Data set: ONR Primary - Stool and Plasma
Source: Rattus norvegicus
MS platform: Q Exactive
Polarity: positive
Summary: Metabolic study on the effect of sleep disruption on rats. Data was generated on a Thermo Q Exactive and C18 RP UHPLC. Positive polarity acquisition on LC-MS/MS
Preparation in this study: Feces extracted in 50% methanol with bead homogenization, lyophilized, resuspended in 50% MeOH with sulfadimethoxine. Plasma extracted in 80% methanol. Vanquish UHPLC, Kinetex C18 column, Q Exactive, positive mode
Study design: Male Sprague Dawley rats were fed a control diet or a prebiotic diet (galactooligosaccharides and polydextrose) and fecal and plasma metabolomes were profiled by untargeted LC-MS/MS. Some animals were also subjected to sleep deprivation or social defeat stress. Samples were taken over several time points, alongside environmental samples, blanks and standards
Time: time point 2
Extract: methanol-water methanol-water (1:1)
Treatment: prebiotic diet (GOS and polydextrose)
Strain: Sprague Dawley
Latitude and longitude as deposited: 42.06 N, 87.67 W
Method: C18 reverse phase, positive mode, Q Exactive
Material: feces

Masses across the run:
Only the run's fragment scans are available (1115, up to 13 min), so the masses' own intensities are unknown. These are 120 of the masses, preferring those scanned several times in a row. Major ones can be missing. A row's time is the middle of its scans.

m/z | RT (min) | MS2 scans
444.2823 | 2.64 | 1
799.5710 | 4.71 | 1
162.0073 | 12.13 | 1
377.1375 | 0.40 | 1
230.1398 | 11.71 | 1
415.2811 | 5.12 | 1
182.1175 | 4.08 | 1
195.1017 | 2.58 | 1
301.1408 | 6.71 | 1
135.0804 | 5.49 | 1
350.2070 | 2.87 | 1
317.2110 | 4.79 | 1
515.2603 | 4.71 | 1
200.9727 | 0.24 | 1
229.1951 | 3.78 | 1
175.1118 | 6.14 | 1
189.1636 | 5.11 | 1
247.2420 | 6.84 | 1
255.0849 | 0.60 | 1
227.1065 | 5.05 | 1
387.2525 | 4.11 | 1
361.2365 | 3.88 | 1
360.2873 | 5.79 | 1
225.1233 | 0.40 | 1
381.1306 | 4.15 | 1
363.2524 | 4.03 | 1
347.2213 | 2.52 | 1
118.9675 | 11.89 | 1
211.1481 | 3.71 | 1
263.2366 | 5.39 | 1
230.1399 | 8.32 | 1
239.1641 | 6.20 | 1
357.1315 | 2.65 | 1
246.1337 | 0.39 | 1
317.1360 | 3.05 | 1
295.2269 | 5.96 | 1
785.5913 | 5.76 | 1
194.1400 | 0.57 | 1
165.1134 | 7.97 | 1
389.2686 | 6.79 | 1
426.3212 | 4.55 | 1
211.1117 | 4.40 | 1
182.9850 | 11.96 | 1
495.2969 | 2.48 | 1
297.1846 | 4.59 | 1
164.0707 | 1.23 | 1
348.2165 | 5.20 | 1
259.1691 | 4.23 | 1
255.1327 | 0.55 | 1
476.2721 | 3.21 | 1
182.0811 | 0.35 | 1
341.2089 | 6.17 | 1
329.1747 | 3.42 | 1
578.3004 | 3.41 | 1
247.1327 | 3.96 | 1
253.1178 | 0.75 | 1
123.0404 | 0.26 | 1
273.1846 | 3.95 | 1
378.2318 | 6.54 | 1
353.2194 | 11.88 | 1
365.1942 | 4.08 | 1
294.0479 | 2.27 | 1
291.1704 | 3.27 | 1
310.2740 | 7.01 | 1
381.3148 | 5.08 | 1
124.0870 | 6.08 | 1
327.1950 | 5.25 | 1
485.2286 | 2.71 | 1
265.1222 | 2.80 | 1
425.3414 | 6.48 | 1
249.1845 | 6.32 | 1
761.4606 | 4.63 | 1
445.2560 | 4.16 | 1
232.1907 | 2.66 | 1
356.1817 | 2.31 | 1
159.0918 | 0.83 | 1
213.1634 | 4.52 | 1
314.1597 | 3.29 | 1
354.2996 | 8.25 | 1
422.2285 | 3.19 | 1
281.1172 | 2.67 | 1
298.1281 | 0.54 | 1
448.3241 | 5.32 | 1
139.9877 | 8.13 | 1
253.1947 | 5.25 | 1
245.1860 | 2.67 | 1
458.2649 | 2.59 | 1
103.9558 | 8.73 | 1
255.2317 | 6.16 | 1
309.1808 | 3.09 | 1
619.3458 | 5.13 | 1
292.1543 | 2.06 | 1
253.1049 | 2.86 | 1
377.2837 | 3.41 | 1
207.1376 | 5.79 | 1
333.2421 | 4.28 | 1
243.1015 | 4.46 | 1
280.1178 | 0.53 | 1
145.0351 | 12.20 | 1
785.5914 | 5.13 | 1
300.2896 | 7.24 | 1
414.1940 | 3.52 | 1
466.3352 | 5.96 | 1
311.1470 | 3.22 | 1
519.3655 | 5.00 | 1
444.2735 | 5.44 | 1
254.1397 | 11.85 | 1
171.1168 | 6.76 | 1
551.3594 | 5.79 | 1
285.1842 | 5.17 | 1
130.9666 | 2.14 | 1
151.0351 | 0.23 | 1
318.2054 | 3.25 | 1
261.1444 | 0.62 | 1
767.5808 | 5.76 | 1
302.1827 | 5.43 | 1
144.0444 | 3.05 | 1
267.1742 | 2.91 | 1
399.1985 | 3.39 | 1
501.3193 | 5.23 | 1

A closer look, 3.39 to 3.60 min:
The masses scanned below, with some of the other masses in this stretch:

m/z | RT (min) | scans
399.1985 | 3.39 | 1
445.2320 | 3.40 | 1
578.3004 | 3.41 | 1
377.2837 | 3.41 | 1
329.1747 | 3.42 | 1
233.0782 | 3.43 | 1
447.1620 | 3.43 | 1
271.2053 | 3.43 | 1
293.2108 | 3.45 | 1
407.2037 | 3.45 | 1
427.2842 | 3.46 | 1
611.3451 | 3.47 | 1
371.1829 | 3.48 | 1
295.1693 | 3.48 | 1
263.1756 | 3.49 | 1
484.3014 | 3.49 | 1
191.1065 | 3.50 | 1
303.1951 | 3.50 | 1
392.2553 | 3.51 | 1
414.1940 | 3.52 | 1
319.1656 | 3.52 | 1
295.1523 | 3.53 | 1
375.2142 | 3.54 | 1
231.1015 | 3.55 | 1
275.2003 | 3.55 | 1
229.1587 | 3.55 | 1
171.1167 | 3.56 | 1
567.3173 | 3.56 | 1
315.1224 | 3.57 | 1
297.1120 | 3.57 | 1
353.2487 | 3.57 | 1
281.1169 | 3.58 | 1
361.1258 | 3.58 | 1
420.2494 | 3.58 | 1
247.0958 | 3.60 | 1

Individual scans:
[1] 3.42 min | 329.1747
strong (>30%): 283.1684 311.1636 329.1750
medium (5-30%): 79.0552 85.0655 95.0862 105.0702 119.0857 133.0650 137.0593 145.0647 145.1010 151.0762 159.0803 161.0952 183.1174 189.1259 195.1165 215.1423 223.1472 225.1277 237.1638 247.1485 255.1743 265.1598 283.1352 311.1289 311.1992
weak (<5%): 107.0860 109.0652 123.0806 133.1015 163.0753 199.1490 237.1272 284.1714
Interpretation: The ion is C20H25O4+.
Peak assignments:
- 329.1750 C20H25O4+ precursor
- 311.1636 C20H23O3+
- 265.1598 C19H21O+
- 255.1743 C18H23O+
- 247.1485 C19H19+
- 237.1638 C18H21+
- 237.1272 C17H17O+
- 225.1277 C16H17O+
- 199.1490 C15H19+
- 195.1165 C15H15+
- 183.1174 C14H15+
- 163.0753 C10H11O2+
- 159.0803 C11H11O+
- 151.0762 C9H11O2+
- 145.1010 C11H13+
- 145.0647 C10H9O+
- 137.0593 C8H9O2+
- 133.1015 C10H13+
- 133.0650 C9H9O+
- 123.0806 C8H11O+
- 119.0857 C9H11+
- 109.0652 C7H9O+
- 107.0860 C8H11+
- 105.0702 C8H9+
- 95.0862 C7H11+
- 85.0655 C5H9O+
- 79.0552 C6H7+

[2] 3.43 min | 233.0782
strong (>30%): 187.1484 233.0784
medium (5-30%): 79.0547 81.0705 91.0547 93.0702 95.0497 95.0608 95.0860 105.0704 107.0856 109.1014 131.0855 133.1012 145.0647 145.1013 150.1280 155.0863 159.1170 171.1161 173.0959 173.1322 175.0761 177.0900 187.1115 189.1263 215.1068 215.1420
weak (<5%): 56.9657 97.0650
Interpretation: Ion C11H14NaO4+, likely [M+Na]+ of C11H14O4; structure open.

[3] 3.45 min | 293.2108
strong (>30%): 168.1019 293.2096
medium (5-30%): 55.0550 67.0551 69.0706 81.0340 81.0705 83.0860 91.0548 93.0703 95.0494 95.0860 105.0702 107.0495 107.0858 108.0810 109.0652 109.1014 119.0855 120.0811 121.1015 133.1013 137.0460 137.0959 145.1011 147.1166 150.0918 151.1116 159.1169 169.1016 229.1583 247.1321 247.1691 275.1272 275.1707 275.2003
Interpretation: The ion is C18H29O3+.
Peak assignments:
- 293.2096 C18H29O3+ precursor
- 275.2003 C18H27O2+
- 247.1691 C16H23O2+
- 229.1583 C16H21O+
- 159.1169 C12H15+
- 151.1116 C10H15O+
- 147.1166 C11H15+
- 145.1011 C11H13+
- 137.0959 C9H13O+
- 133.1013 C10H13+
- 121.1015 C9H13+
- 119.0855 C9H11+
- 109.1014 C8H13+
- 109.0652 C7H9O+
- 107.0858 C8H11+
- 107.0495 C7H7O+
- 105.0702 C8H9+
- 95.0860 C7H11+
- 95.0494 C6H7O+
- 93.0703 C7H9+
- 91.0548 C7H7+
- 83.0860 C6H11+
- 81.0705 C6H9+
- 81.0340 C5H5O+
- 69.0706 C5H9+
- 67.0551 C5H7+
- 55.0550 C4H7+

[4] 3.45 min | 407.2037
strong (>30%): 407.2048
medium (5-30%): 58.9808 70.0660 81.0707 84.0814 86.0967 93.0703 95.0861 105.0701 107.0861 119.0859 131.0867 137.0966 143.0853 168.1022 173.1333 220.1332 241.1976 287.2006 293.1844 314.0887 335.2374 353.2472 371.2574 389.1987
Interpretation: Low-mass fragments fit 168.1022 C9H14NO2+, 143.0853 C11H11+, 137.0966 C9H13O+, 119.0859 C9H11+, 107.0861 C8H11+, 105.0701 C8H9+, 95.0861 C7H11+, 93.0703 C7H9+, 86.0967 C5H12N+, 84.0814 C5H10N+. Possible markers: 86.0967 (leucine or isoleucine immonium), 84.0814 (lysine or pipecolate immonium).

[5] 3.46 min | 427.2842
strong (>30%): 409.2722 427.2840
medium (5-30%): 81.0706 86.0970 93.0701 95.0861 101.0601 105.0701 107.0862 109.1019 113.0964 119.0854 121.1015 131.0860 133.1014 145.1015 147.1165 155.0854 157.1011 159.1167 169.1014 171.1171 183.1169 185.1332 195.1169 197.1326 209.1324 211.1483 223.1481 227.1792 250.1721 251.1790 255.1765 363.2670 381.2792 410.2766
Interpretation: Losses from the precursor: CH2O2 to 381.2792. Low-mass fragments fit 171.1171 C13H15+, 169.1014 C13H13+, 159.1167 C12H15+, 157.1011 C12H13+, 155.0854 C12H11+, 147.1165 C11H15+, 145.1015 C11H13+, 133.1014 C10H13+, 131.0860 C10H11+, 121.1015 C9H13+, 119.0854 C9H11+, 113.0964 C7H13O+, 109.1019 C8H13+, 107.0862 C8H11+, 105.0701 C8H9+, 101.0601 C5H9O2+, 95.0861 C7H11+, 93.0701 C7H9+, 86.0970 C5H12N+, 81.0706 C6H9+.

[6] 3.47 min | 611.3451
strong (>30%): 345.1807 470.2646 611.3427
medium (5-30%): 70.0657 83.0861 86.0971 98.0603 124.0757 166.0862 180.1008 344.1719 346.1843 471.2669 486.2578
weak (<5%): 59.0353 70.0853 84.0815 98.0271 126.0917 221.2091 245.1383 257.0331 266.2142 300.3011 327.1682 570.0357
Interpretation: Ion C33H47N4O7+, likely [M+H]+ of C33H46N4O7; structure open. Likely class: Tetrapyrroles and derivatives.
Ranked candidates for C33H46N4O7 [M+H]+:
- CCC1C(C=C2NC(Cc3[nH]c(CC4NC(=O)C(C(C)O)=C4C)c(C)c3CCC(=O)O)=C(CCC(=O)O)C2C)NC(=O)C1C: 0.09
- CCC1C(CC2=NC(Cc3[nH]c(CC4NC(=O)C(CCO)=C4C)c(C)c3CCC(=O)O)C(CCC(=O)O)=C2C)NC(=O)C1C (in silico): 0.07
- CCC1=C(C)C(Cc2[nH]c(Cc3[nH]c(CC4NC(=O)C(C)C4CCO)c(C)c3CCC(=O)O)c(CCC(=O)O)c2C)NC1=O (in silico): 0.04
- not listed: 0.80
Peak assignments:
- 611.3427 C33H47N4O7+ precursor
- 470.2646 C26H36N3O5+
- 345.1807 C19H25N2O4+
- 344.1719 C16H26NO7+
- 300.3011 C17H38N3O+
- 180.1008 C8H12N4O+•
- 166.0862 C9H12NO2+
- 126.0917 C7H12NO+
- 124.0757 C7H10NO+
- 98.0603 C5H8NO+
- 86.0971 C5H12N+
- 84.0815 C5H10N+
- 83.0861 C6H11+
- 70.0657 C4H8N+

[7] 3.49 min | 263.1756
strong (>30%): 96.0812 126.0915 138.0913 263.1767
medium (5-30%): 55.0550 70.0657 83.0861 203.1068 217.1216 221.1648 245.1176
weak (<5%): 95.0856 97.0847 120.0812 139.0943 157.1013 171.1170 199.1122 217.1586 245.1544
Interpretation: Best ion formula, uncertain: C15H23N2O2+.
Peak assignments:
- 263.1767 C15H23N2O2+ precursor
- 221.1648 C13H21N2O+
- 217.1216 C14H17O2+
- 203.1068 C13H15O2+
- 138.0913 C8H12NO+
- 126.0915 C7H12NO+
- 96.0812 C6H10N+
- 83.0861 C6H11+
- 70.0657 C4H8N+
- 55.0550 C4H7+

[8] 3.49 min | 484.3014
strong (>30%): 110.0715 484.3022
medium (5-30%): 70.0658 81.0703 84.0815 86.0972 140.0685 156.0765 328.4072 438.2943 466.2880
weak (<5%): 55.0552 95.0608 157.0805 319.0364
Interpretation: Ion C24H42N3O7+, likely [M+H]+ of C24H41N3O7; structure open. A better scan would help confirm this.
Peak assignments:
- 484.3022 C24H42N3O7+ precursor
- 156.0765 C6H10N3O2+
- 110.0715 C5H8N3+
- 95.0608 C5H7N2+
- 86.0972 C5H12N+
- 84.0815 C5H10N+
- 81.0703 C6H9+
- 70.0658 C4H8N+
- 55.0552 C4H7+

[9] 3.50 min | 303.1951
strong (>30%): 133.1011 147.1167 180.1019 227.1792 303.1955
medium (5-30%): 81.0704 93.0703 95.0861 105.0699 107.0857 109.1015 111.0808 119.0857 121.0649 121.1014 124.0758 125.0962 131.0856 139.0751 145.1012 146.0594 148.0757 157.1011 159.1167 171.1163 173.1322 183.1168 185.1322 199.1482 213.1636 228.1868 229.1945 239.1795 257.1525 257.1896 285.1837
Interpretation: The ion is C19H27O3+.
Peak assignments:
- 303.1955 C19H27O3+ precursor
- 257.1896 C18H25O+
- 239.1795 C18H23+
- 229.1945 C17H25+
- 228.1868 C17H24+•
- 227.1792 C17H23+
- 213.1636 C16H21+
- 199.1482 C15H19+
- 185.1322 C14H17+
- 183.1168 C14H15+
- 173.1322 C13H17+
- 171.1163 C13H15+
- 159.1167 C12H15+
- 157.1011 C12H13+
- 147.1167 C11H15+
- 145.1012 C11H13+
- 139.0751 C8H11O2+
- 133.1011 C10H13+
- 131.0856 C10H11+
- 125.0962 C8H13O+
- 121.1014 C9H13+
- 121.0649 C8H9O+
- 119.0857 C9H11+
- 111.0808 C7H11O+
- 109.1015 C8H13+
- 107.0857 C8H11+
- 105.0699 C8H9+
- 95.0861 C7H11+
- 93.0703 C7H9+
- 81.0704 C6H9+

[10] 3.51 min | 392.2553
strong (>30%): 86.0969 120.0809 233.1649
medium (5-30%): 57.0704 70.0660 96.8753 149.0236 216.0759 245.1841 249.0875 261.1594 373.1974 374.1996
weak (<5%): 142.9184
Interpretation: Tentatively Phe-Leu-Ile, CCC(C)C(NC(=O)C(CC(C)C)NC(=O)C(N)Cc1ccccc1)C(=O)O or a related isomer (C21H33N3O4, [M+H]+). Likely class: Polypeptides.
Peak assignments:
- 261.1594 C15H21N2O2+
- 249.0875 C12H13N2O4+
- 233.1649 C14H21N2O+
- 149.0236 C8H5O3+
- 120.0809 C8H10N+
- 86.0969 C5H12N+
- 70.0660 C4H8N+
- 57.0704 C4H9+

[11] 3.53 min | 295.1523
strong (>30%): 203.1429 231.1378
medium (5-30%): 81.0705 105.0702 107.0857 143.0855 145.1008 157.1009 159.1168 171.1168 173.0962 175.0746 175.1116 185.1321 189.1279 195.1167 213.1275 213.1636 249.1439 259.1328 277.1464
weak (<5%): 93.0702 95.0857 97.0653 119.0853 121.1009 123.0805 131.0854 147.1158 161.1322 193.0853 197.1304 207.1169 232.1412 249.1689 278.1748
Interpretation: Losses from the precursor: CH2O2 + H2O to 231.1378. Low-mass fragments fit 171.1168 C13H15+, 159.1168 C12H15+, 157.1009 C12H13+, 145.1008 C11H13+, 143.0855 C11H11+, 107.0857 C8H11+, 105.0702 C8H9+, 81.0705 C6H9+.

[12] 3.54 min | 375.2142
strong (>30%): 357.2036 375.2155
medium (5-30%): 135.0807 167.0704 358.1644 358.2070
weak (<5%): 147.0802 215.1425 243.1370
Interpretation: Tentatively Prostaglandin E2, CCCCCC(O)C=CC1C(O)CC(=O)C1CC=CCCCC(=O)O or a related isomer (C20H32O5, [M+Na]+).
Ranked candidates for C20H32O5 [M+Na]+:
- Prostaglandin E2, CCCCCC(O)C=CC1C(O)CC(=O)C1CC=CCCCC(=O)O: 0.37
- PGI2, CCCCCC(O)C=CC1C(O)CC2OC(=CCCCC(=O)O)CC21: 0.27
- Prostaglandin H2, CCCCCC(O)C=CC1C2CC(OO2)C1CC=CCCCC(=O)O: 0.08
- not listed: 0.28
Peak assignments:
- 375.2155 C20H32NaO5+ precursor
- 357.2036 C20H30NaO4+
- 215.1425 C15H19O+
- 167.0704 C9H11O3+
- 147.0802 C10H11O+
- 135.0807 C9H11O+

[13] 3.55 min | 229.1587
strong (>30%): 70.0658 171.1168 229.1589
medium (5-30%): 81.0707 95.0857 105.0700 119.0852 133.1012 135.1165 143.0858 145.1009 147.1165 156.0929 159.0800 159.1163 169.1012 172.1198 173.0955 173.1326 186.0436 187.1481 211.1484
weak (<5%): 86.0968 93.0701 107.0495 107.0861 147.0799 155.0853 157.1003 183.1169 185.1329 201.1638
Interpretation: Losses from the precursor: H2O to 211.1484. Low-mass fragments fit 173.1326 C13H17+, 171.1168 C13H15+, 169.1012 C13H13+, 147.1165 C11H15+, 145.1009 C11H13+, 143.0858 C11H11+, 135.1165 C10H15+, 133.1012 C10H13+, 119.0852 C9H11+, 105.0700 C8H9+, 95.0857 C7H11+.

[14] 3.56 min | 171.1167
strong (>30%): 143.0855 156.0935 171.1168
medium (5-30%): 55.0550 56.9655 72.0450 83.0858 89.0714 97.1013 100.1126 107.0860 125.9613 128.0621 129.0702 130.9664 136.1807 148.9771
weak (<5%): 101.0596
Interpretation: The ion is C13H15+. A better scan would help confirm this.
Peak assignments:
- 171.1168 C13H15+ precursor
- 156.0935 C12H12+•
- 143.0855 C11H11+
- 129.0702 C10H9+
- 128.0621 C10H8+•
- 107.0860 C8H11+
- 83.0858 C6H11+
- 55.0550 C4H7+

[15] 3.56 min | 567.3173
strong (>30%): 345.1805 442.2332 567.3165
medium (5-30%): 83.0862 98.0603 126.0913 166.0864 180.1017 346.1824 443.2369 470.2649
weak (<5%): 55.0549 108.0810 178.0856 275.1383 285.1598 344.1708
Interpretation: Low-mass fragments fit 126.0913 C7H12NO+, 98.0603 C5H8NO+, 83.0862 C6H11+.

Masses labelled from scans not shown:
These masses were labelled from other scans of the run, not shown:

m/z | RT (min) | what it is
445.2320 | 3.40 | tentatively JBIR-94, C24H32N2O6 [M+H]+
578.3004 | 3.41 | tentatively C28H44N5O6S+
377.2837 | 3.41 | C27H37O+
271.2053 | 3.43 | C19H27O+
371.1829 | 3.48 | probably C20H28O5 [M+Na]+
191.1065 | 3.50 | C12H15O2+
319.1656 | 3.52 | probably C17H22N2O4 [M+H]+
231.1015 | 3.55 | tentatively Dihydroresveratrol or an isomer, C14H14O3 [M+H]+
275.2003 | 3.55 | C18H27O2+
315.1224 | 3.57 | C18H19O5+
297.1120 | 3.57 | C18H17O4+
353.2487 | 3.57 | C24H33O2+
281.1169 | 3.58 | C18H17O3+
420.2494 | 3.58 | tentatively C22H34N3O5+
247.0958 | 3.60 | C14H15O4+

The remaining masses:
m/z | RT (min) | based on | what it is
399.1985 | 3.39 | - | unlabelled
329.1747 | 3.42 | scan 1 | C20H25O4+
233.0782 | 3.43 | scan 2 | probably C11H14O4 [M+Na]+
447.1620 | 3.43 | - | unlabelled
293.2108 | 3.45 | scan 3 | C18H29O3+
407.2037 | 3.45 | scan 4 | unlabelled
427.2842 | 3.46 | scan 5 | unlabelled
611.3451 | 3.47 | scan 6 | probably C33H46N4O7 [M+H]+
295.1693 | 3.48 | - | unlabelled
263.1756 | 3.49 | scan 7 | tentatively C15H23N2O2+
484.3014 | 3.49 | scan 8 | probably C24H41N3O7 [M+H]+
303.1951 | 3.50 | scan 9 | C19H27O3+
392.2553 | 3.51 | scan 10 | tentatively Phe-Leu-Ile or an isomer, C21H33N3O4 [M+H]+
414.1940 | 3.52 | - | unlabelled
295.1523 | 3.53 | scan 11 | unlabelled
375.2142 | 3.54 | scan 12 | tentatively Prostaglandin E2 or an isomer, C20H32O5 [M+Na]+
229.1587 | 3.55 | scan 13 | unlabelled
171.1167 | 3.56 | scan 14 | probably C13H15+
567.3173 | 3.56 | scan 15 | unlabelled
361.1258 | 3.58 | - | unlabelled